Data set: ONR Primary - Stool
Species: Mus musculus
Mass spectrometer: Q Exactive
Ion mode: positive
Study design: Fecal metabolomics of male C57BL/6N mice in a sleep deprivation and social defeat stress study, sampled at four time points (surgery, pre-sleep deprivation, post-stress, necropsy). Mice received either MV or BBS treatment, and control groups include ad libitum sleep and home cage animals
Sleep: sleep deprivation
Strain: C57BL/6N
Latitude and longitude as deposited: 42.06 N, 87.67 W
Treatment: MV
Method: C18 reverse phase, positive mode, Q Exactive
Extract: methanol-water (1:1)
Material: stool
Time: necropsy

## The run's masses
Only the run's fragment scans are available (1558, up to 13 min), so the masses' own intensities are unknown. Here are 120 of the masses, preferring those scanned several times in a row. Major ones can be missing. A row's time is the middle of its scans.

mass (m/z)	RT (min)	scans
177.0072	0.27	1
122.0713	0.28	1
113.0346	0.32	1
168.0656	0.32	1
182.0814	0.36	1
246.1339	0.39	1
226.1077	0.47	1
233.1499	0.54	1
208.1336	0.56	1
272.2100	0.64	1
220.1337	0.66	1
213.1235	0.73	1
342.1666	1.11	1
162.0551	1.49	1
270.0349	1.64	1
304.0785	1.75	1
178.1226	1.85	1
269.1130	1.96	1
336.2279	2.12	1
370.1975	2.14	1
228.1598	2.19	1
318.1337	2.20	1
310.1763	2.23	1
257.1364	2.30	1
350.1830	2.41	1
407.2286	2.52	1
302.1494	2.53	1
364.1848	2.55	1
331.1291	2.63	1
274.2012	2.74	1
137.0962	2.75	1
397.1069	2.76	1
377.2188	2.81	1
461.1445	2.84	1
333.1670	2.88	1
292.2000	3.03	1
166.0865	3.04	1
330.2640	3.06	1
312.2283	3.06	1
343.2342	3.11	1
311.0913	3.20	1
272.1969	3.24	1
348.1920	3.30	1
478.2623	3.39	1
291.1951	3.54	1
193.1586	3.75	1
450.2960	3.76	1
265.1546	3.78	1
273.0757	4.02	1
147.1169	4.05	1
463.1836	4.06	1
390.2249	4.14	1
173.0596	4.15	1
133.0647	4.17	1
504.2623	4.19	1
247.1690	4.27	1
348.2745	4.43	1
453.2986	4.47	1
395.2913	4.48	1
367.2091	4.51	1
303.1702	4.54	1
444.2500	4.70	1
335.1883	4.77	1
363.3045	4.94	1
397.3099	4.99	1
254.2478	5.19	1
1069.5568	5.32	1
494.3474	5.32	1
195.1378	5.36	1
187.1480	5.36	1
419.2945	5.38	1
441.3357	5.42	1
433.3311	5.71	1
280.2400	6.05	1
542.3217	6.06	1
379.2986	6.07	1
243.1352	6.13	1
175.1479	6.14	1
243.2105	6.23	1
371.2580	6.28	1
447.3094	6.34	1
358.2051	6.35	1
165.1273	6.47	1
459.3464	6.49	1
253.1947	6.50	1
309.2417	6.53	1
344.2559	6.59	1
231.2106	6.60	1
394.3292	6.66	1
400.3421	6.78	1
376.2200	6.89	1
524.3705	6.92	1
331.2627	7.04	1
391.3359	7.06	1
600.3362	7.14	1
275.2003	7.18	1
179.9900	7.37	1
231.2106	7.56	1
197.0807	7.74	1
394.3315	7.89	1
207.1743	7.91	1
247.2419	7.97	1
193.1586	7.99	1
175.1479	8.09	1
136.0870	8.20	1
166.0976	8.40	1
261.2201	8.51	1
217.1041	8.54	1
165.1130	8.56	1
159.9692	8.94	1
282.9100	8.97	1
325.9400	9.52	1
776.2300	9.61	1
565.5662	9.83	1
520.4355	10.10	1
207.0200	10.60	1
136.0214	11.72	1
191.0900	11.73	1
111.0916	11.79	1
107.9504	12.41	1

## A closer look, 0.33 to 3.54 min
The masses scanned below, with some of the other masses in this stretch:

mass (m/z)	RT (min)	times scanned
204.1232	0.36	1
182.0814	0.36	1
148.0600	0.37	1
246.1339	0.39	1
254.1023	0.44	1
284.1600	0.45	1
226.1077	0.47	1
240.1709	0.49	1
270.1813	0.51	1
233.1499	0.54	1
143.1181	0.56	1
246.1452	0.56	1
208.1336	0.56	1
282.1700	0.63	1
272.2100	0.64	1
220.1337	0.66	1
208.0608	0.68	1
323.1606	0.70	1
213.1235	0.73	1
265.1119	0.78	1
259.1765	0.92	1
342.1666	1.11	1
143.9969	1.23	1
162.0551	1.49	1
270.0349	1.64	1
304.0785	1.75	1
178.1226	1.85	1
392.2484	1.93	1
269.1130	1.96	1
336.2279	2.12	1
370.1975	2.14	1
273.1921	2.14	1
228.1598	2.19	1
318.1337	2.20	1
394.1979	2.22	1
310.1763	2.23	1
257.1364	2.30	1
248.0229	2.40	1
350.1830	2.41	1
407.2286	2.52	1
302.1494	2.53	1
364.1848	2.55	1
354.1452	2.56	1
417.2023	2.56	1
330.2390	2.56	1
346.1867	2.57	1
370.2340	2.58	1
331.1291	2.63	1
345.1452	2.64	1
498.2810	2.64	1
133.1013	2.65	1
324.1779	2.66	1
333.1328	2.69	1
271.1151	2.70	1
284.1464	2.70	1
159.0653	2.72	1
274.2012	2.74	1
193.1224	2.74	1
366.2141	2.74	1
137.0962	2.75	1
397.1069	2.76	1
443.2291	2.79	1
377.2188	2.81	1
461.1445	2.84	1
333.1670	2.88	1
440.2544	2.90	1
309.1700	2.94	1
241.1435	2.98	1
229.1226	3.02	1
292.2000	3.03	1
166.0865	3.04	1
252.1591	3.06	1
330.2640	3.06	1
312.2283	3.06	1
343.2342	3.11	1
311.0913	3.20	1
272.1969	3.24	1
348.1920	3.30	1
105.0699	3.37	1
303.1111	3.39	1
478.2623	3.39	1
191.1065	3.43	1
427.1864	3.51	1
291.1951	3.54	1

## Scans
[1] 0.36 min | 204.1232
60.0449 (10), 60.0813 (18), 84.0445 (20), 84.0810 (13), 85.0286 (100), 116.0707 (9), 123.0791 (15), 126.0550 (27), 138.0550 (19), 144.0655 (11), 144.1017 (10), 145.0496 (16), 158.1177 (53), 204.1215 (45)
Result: Composition C9H18NO4+; not identified further. Estimated probability 1.00.
Peak assignments:
- 60.0449: C2H6NO+
- 60.0813: C3H10N+
- 84.0445: C4H6NO+
- 84.0810: C5H10N+
- 85.0286: C4H5O2+
- 116.0707: C5H10NO2+ loss of C4H8O2
- 126.0550: C6H8NO2+
- 138.0550: C7H8NO2+
- 144.0655: C6H10NO3+ loss of C3H8O
- 144.1017: C7H14NO2+ loss of C2H4O2
- 145.0496: C6H9O4+ loss of C3H9N
- 158.1177: C8H16NO2+ loss of CH2O2
- 204.1215: C9H18NO4+ precursor

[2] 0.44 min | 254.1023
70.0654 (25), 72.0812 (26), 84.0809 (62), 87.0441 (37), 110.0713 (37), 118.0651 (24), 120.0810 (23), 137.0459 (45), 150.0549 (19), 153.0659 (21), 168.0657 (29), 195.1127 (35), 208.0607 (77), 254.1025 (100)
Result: Composition C12H16NO5+; not identified further. Estimated probability 0.99.
Peak assignments:
- 70.0654: C4H8N+
- 72.0812: C4H10N+
- 84.0809: C5H10N+
- 87.0441: C4H7O2+
- 118.0651: C8H8N+
- 120.0810: C8H10N+
- 150.0549: C8H8NO2+
- 168.0657: C8H10NO3+ loss of C4H6O2
- 208.0607: C10H10NO4+ loss of C2H6O
- 254.1025: C12H16NO5+ precursor

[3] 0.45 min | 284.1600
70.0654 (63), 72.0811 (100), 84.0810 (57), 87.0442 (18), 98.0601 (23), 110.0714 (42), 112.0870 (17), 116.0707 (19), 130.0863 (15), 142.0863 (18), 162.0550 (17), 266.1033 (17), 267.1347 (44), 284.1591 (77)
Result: Composition C13H22N3O4+; not identified further. Estimated probability 0.97.
Peak assignments:
- 70.0654: C4H8N+
- 72.0811: C4H10N+
- 84.0810: C5H10N+
- 87.0442: C4H7O2+
- 98.0601: C5H8NO+
- 110.0714: C5H8N3+
- 112.0870: C5H10N3+
- 116.0707: C5H10NO2+
- 130.0863: C6H12NO2+
- 142.0863: C7H12NO2+
- 267.1347: C13H19N2O4+ loss of NH3
- 284.1591: C13H22N3O4+ precursor

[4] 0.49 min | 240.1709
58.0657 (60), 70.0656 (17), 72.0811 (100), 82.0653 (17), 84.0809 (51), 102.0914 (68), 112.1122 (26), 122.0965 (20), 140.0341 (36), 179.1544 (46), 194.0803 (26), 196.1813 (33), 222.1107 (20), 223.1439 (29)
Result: Best ion formula, uncertain: C12H22N3O2+. Estimated probability 0.75.
Peak assignments:
- 58.0657: C3H8N+
- 70.0656: C4H8N+
- 72.0811: C4H10N+
- 82.0653: C5H8N+
- 84.0809: C5H10N+
- 102.0914: C5H12NO+
- 112.1122: C7H14N+
- 122.0965: C8H12N+
- 179.1544: C11H19N2+ loss of CH3NO2
- 196.1813: C11H22N3+ loss of CO2
- 223.1439: C12H19N2O2+ loss of NH3

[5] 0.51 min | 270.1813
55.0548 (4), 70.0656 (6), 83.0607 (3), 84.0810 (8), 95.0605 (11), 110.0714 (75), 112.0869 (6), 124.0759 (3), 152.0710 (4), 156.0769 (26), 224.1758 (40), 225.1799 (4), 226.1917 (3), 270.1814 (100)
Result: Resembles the [M+H]+ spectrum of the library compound (CCCCCC(CC)NC(Cc1cnc[nH]1)C(=O)O, m/z 268.2020); the precursor differs by +O -CH2. (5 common, 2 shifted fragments) Formula C13H23N3O3, [M+H]+. Treat the relationship as a lead only.
Peak assignments:
- 83.0607: C4H7N2+
- 95.0605: C5H7N2+
- 110.0714: C5H8N3+
- 112.0869: C5H10N3+
- 156.0769: C6H10N3O2+
- 224.1758: C12H22N3O+ loss of CH2O2
- 226.1917: C12H24N3O+ loss of CO2
- 270.1814: C13H24N3O3+ precursor

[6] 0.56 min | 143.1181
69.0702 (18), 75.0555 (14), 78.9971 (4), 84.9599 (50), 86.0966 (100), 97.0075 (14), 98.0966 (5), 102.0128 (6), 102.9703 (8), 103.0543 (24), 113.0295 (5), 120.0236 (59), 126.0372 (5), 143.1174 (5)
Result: Likely formula C7H14N2O ([M+H]+, ion C7H15N2O+). Much of the strong signal is not assigned to this ion.

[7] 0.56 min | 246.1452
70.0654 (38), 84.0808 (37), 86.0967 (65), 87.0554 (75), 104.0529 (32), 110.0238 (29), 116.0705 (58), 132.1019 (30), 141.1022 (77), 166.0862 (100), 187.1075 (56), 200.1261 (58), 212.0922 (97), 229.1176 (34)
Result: Likely formula C10H19N3O4 ([M+H]+, ion C10H20N3O4+). Estimated probability 0.96.
Peak assignments:
- 70.0654: C4H8N+
- 84.0808: C5H10N+
- 86.0967: C5H12N+
- 87.0554: C3H7N2O+
- 110.0238: C5H4NO2+
- 116.0705: C5H10NO2+
- 132.1019: C6H14NO2+
- 141.1022: C7H13N2O+
- 166.0862: C9H12NO2+
- 187.1075: C8H15N2O3+ loss of C2H5NO
- 229.1176: C10H17N2O4+ loss of NH3

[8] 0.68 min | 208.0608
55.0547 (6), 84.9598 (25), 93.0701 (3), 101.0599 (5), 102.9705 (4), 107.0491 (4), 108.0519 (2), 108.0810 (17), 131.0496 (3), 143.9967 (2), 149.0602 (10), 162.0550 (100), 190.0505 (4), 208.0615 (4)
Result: Likely formula C10H9NO4 ([M+H]+, ion C10H10NO4+). Estimated probability 0.88.
Peak assignments:
- 55.0547: C4H7+
- 108.0810: C7H10N+ loss of C3O4
- 149.0602: C9H9O2+ loss of CHNO2
- 162.0550: C9H8NO2+ loss of CH2O2
- 208.0615: C10H10NO4+ precursor

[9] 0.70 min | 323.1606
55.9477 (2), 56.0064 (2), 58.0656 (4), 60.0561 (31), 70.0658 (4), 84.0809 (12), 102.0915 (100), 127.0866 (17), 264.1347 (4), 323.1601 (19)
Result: Low-mass fragments fit 127.0866 C6H11N2O+, 102.0915 C5H12NO+, 84.0809 C5H10N+. No formula scored well. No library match.

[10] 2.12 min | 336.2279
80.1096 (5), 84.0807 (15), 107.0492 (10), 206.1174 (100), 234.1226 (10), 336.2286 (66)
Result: Likely formula C18H29N3O3 ([M+H]+, ion C18H30N3O3+). A better scan would help confirm this. Estimated probability 0.92.
Ranked candidates for C18H29N3O3 [M+H]+:
- CC(=O)NCCCCNCCCNC(=O)CCc1ccc(O)cc1 (in silico): 0.20
- other: 0.80
Peak assignments:
- 84.0807: C5H10N+
- 107.0492: C7H7O+
- 206.1174: C12H16NO2+
- 336.2286: C18H30N3O3+ precursor

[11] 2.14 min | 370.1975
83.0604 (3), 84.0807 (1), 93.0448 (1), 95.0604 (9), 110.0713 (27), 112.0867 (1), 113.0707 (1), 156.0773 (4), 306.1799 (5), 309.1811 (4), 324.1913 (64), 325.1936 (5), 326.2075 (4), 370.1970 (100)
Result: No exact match. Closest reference: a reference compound, O=C(O)C(Cc1cnc[nH]1)NC1CCCC1 ([M+H]+ 224.1394), shifted by +146.0579 (+C6H10O4). (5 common, 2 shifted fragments) That gives C17H27N3O6 ([M+H]+). Treat the relationship as a lead only.
Peak assignments:
- 83.0604: C4H7N2+
- 95.0604: C5H7N2+
- 110.0713: C5H8N3+
- 112.0867: C5H10N3+
- 156.0773: C6H10N3O2+
- 324.1913: C16H26N3O4+ loss of CH2O2
- 326.2075: C16H28N3O4+ loss of CO2
- 370.1970: C17H28N3O6+ precursor

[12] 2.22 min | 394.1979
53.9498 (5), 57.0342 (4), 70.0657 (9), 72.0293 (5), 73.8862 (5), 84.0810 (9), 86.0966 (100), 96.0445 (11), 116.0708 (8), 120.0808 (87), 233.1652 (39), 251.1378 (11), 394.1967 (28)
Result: Likely formula C19H27N3O6 ([M+H]+, ion C19H28N3O6+). Estimated probability 0.97.
Ranked candidates for C19H27N3O6 [M+H]+:
- Ile-Phe-Asp, CCC(C)C(N)C(=O)NC(Cc1ccccc1)C(=O)NC(CC(=O)O)C(=O)O: 0.51
- Leu-Phe-Asp, CC(C)CC(N)C(=O)NC(Cc1ccccc1)C(=O)NC(CC(=O)O)C(=O)O: 0.09
- other: 0.40
Peak assignments:
- 57.0342: C3H5O+
- 70.0657: C4H8N+
- 84.0810: C5H10N+
- 86.0966: C5H12N+
- 96.0445: C5H6NO+
- 116.0708: C5H10NO2+
- 120.0808: C8H10N+
- 233.1652: C14H21N2O+
- 394.1967: C19H28N3O6+ precursor

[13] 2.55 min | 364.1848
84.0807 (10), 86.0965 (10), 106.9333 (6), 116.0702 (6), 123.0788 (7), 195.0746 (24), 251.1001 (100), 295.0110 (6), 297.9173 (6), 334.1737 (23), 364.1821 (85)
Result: Losses from the precursor: CH2O to 334.1737. Low-mass fragments fit 116.0702 C5H10NO2+, 86.0965 C5H12N+, 84.0807 C5H10N+. No formula scored well. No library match.

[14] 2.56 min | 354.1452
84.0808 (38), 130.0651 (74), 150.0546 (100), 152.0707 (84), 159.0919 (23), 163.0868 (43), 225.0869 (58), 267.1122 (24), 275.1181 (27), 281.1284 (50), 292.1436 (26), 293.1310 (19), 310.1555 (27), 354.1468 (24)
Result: Likely formula C19H19N3O4 ([M+H]+, ion C19H20N3O4+). Estimated probability 0.86.
Ranked candidates for C19H19N3O4 [M+H]+:
- Cc1ncc(CO)c(C2NC(C(=O)O)Cc3c2[nH]c2ccccc32)c1O: 0.46
- Cc1ncc(CO)c(C=NC(Cc2c[nH]c3ccccc23)C(=O)O)c1O: 0.09
- O=C(O)C1=CC(=CC=NC(Cc2c[nH]c3ccccc23)C(=O)O)CCN1: 0.03
- other: 0.42
Peak assignments:
- 84.0808: C5H10N+
- 130.0651: C9H8N+
- 150.0546: C8H8NO2+
- 152.0707: C8H10NO2+
- 159.0919: C10H11N2+
- 163.0868: C9H11N2O+
- 225.0869: C10H13N2O4+
- 267.1122: C16H15N2O2+ loss of C3H5NO2
- 275.1181: C18H15N2O+ loss of CH5NO3
- 281.1284: C17H17N2O2+ loss of C2H3NO2
- 292.1436: C18H18N3O+ loss of CH2O3
- 310.1555: C18H20N3O2+ loss of CO2
- 354.1468: C19H20N3O4+ precursor

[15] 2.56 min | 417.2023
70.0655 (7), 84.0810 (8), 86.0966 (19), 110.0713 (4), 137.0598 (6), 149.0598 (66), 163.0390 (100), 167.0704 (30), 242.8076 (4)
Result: Formula candidates: C22H29N2O6+ 0.61. If right, neutral C22H28N2O6, [M+H]+. Assuming C22H29N2O6+: peaks explained: 167.0704 C9H11O3+, 163.0390 C9H7O3+, 149.0598 C9H9O2+, 137.0598 C8H9O2+, 86.0966 C5H12N+, 84.0810 C5H10N+, 70.0655 C4H8N+. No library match.

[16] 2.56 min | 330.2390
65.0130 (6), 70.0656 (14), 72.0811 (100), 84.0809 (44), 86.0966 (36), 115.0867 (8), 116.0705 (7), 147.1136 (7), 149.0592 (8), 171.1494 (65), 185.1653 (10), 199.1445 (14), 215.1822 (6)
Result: Likely formula C16H31N3O4 ([M+H]+, ion C16H32N3O4+). Estimated probability 0.95.
Ranked candidates for C16H31N3O4 [M+H]+:
- Val-Val-Leu, CC(C)CC(NC(=O)C(NC(=O)C(N)C(C)C)C(C)C)C(=O)O: 0.29
- Val-Val-Ile, CCC(C)C(NC(=O)C(NC(=O)C(N)C(C)C)C(C)C)C(=O)O: 0.18
- other: 0.53
Peak assignments:
- 65.0130: C3HN2+
- 70.0656: C4H8N+
- 72.0811: C4H10N+
- 84.0809: C5H10N+
- 86.0966: C5H12N+
- 115.0867: C5H11N2O+
- 116.0705: C5H10NO2+
- 147.1136: C6H15N2O2+
- 149.0592: C9H9O2+
- 171.1494: C9H19N2O+
- 185.1653: C10H21N2O+
- 199.1445: C10H19N2O2+

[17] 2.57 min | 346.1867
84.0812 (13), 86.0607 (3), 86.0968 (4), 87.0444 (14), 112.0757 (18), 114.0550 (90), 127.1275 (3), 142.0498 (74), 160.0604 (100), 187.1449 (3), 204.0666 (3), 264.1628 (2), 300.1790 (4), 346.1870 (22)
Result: Low-mass fragments fit 142.0498 C6H8NO3+, 114.0550 C5H8NO2+, 112.0757 C6H10NO+, 87.0444 C4H7O2+, 84.0812 C5H10N+. No formula scored well. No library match.

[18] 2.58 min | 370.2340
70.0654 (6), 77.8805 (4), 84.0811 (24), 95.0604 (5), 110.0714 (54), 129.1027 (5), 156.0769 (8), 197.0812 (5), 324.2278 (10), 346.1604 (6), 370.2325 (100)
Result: Best ion formula, uncertain: C18H32N3O5+. Estimated probability 0.84.
Peak assignments:
- 70.0654: C4H8N+
- 84.0811: C5H10N+
- 95.0604: C5H7N2+
- 110.0714: C5H8N3+
- 129.1027: C6H13N2O+
- 156.0769: C6H10N3O2+
- 197.0812: C10H13O4+
- 324.2278: C17H30N3O3+ loss of CH2O2
- 370.2325: C18H32N3O5+ precursor

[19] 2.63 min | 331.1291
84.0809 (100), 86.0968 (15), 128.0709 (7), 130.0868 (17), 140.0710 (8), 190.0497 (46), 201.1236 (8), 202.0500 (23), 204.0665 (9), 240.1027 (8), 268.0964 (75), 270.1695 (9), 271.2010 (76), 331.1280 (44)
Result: Best ion formula, uncertain: C17H19N2O5+. Another ion of the same compound would help confirm this. Estimated probability 0.62.
Peak assignments:
- 84.0809: C5H10N+
- 86.0968: C5H12N+
- 128.0709: C6H10NO2+
- 130.0868: C6H12NO2+
- 140.0710: C7H10NO2+
- 190.0497: C10H8NO3+
- 202.0500: C11H8NO3+
- 204.0665: C11H10NO3+
- 240.1027: C15H14NO2+ loss of C2H5NO3
- 268.0964: C16H14NO3+ loss of CH5NO2
- 331.1280: C17H19N2O5+ precursor

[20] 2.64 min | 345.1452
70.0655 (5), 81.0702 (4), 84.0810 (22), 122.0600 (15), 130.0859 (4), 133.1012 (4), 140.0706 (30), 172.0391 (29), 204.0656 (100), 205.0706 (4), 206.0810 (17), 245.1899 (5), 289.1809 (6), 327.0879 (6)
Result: Low-mass fragments fit 140.0706 C7H10NO2+, 122.0600 C7H8NO+, 84.0810 C5H10N+. Possible markers: 84.0810 (lysine or pipecolate immonium). Formula candidates: C18H21N2O5+ 0.22. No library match.

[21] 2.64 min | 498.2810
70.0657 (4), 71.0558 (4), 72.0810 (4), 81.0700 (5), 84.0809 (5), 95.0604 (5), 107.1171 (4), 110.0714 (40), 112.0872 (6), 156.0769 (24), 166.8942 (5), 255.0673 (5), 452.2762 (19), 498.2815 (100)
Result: Best ion formula, uncertain: C24H40N3O8+. A better scan would help confirm this. Estimated probability 0.71.
Peak assignments:
- 70.0657: C4H8N+
- 72.0810: C4H10N+
- 81.0700: C6H9+
- 84.0809: C5H10N+
- 95.0604: C5H7N2+
- 110.0714: C5H8N3+
- 112.0872: C5H10N3+
- 156.0769: C6H10N3O2+
- 452.2762: C23H38N3O6+ loss of CH2O2
- 498.2815: C24H40N3O8+ precursor

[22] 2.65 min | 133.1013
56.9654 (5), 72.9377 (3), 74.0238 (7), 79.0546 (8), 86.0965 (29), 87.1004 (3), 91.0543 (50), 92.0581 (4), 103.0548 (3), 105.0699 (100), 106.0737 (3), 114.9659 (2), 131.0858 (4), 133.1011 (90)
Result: Losses from the precursor: C2H4 to 105.0699, C3H6 to 91.0543. Low-mass fragments fit 105.0699 C8H9+, 91.0543 C7H7+, 79.0546 C6H7+. Possible markers: 91.0543 (benzyl or tropylium). No formula scored well. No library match.

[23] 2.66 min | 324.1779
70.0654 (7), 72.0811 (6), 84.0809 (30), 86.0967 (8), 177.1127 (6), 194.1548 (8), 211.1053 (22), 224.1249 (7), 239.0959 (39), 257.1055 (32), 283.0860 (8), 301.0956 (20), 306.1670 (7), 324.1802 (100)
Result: Losses from the precursor: H2O to 306.1670. Low-mass fragments fit 86.0967 C5H12N+, 84.0809 C5H10N+, 72.0811 C4H10N+, 70.0654 C4H8N+. Possible markers: 86.0967 (leucine or isoleucine immonium), 84.0809 (lysine or pipecolate immonium), 70.0654 (proline immonium). No formula scored well. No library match.

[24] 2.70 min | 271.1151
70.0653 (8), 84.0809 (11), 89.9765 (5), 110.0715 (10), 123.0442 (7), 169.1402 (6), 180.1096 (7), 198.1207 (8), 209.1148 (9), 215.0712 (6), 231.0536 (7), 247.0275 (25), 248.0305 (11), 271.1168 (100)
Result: Low-mass fragments fit 84.0809 C5H10N+, 70.0653 C4H8N+. Possible markers: 84.0809 (lysine or pipecolate immonium), 70.0653 (proline immonium). No formula scored well. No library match.

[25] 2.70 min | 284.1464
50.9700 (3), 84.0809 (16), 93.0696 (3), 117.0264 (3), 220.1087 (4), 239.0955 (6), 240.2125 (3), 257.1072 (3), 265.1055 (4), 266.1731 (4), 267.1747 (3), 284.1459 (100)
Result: Best ion formula, uncertain: C18H22NS+.

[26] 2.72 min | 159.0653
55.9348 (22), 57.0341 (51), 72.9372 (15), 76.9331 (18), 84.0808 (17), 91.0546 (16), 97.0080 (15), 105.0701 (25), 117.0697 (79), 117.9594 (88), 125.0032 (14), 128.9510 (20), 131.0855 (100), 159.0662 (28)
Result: Low-mass fragments fit 105.0701 C8H9+, 91.0546 C7H7+, 57.0341 C3H5O+. Possible markers: 91.0546 (benzyl or tropylium). No formula scored well. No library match.

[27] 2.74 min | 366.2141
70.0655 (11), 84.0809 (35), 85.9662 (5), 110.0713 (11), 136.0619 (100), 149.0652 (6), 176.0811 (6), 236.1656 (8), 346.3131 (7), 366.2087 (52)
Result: Low-mass fragments fit 136.0619 C5H6N5+, 110.0713 C5H8N3+, 84.0809 C5H10N+, 70.0655 C4H8N+. Possible markers: 136.0619 (protonated adenine), 84.0809 (lysine or pipecolate immonium). No formula scored well. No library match.

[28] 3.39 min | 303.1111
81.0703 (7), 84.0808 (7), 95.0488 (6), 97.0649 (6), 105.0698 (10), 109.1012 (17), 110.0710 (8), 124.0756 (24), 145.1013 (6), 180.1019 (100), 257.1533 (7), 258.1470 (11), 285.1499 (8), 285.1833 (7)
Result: Low-mass fragments fit 145.1013 C11H13+, 124.0756 C7H10NO+, 110.0710 C5H8N3+, 109.1012 C8H13+, 105.0698 C8H9+, 97.0649 C6H9O+, 84.0808 C5H10N+, 81.0703 C6H9+. No formula scored well. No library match.

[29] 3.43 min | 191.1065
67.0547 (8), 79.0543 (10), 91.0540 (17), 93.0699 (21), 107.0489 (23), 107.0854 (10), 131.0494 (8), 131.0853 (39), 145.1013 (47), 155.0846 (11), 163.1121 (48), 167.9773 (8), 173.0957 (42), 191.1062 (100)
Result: Losses from the precursor: H2O to 173.0957, CO to 163.1121, CH2O2 to 145.1013, C2H4O2 to 131.0853. Low-mass fragments fit 163.1121 C11H15O+, 145.1013 C11H13+, 131.0853 C10H11+, 107.0854 C8H11+, 93.0699 C7H9+, 91.0540 C7H7+, 79.0543 C6H7+, 67.0547 C5H7+. Possible markers: 91.0540 (benzyl or tropylium). No formula scored well. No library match.

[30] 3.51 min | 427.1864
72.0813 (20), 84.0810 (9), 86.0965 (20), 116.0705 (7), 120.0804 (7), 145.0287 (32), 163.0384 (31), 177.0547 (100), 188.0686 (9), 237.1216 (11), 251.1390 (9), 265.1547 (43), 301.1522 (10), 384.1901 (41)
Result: Likely formula C23H26N2O6 ([M+H]+, ion C23H27N2O6+). Estimated probability 0.97.
Ranked candidates for C23H26N2O6 [M+H]+:
- COc1cc(C=CC(=O)N(CCCCN)C(=O)C=Cc2ccc(O)c(O)c2)ccc1O (in silico): 0.07
- COc1cc(C=CC(=O)NCCCCNC(=O)C=Cc2ccc(O)c(O)c2)ccc1O (in silico): 0.06
- other: 0.87
Peak assignments:
- 72.0813: C4H10N+
- 84.0810: C5H10N+
- 86.0965: C5H12N+
- 116.0705: C5H10NO2+
- 120.0804: C8H10N+
- 145.0287: C9H5O2+
- 163.0384: C9H7O3+
- 177.0547: C10H9O3+
- 251.1390: C13H19N2O3+
- 265.1547: C14H21N2O3+

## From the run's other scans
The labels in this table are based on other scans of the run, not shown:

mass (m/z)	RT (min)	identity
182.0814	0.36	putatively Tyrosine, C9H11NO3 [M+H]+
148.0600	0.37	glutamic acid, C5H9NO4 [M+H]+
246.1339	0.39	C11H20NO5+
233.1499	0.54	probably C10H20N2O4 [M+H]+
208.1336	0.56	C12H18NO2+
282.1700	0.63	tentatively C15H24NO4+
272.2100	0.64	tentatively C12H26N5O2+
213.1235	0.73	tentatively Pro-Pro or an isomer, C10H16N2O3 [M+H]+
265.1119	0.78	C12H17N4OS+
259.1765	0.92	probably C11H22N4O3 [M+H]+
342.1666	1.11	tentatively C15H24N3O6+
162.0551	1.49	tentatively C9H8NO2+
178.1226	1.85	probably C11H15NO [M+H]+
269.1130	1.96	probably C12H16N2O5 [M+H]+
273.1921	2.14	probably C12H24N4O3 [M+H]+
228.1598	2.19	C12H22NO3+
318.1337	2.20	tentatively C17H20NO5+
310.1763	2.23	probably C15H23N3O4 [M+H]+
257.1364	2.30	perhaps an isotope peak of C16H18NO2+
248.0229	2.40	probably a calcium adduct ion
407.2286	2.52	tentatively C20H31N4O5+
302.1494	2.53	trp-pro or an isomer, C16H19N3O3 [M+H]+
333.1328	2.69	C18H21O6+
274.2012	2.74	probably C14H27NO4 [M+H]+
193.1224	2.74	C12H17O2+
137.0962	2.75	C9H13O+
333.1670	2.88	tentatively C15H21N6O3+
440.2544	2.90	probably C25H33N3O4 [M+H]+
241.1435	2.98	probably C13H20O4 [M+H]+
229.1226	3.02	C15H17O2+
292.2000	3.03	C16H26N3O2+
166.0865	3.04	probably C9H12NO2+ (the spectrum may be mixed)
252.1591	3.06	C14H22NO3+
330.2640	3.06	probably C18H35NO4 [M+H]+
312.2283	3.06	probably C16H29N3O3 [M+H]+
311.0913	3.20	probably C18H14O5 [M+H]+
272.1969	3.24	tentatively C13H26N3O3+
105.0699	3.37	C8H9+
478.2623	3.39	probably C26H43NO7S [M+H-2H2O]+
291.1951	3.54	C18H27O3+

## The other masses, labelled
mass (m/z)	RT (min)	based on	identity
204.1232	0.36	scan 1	C9H18NO4+
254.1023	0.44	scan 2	C12H16NO5+
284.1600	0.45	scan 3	C13H22N3O4+
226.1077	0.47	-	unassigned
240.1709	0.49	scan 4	tentatively C12H22N3O2+
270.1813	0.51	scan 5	probably C13H23N3O3 [M+H]+
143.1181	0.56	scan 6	probably C7H14N2O [M+H]+ (the spectrum may be mixed)
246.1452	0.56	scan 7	probably C10H19N3O4 [M+H]+
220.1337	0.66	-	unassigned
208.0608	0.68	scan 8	probably C10H9NO4 [M+H]+
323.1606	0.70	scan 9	unassigned
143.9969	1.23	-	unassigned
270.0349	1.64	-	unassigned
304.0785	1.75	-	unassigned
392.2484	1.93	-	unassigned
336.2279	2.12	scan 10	probably C18H29N3O3 [M+H]+
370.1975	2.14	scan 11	probably C17H27N3O6 [M+H]+
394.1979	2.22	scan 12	probably C19H27N3O6 [M+H]+
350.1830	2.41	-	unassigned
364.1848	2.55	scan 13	unassigned
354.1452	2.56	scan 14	probably C19H19N3O4 [M+H]+
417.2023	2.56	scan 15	unassigned
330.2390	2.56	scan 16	probably C16H31N3O4 [M+H]+
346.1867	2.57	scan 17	unassigned
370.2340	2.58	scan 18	tentatively C18H32N3O5+
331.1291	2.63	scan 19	tentatively C17H19N2O5+
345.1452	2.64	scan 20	unassigned
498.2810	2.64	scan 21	tentatively C24H40N3O8+
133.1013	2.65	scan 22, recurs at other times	unassigned (perhaps background, or a peak's tail)
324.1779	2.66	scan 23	unassigned
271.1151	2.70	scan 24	unassigned
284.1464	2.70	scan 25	tentatively C18H22NS+
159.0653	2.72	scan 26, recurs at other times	unassigned (perhaps background, or a peak's tail)
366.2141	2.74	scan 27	unassigned
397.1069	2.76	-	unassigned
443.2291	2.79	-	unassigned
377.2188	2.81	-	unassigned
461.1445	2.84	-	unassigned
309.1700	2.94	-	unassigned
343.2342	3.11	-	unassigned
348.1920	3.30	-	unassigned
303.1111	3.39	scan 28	unassigned
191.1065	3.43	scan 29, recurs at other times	unassigned (perhaps background, or a peak's tail)
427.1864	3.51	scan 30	probably C23H26N2O6 [M+H]+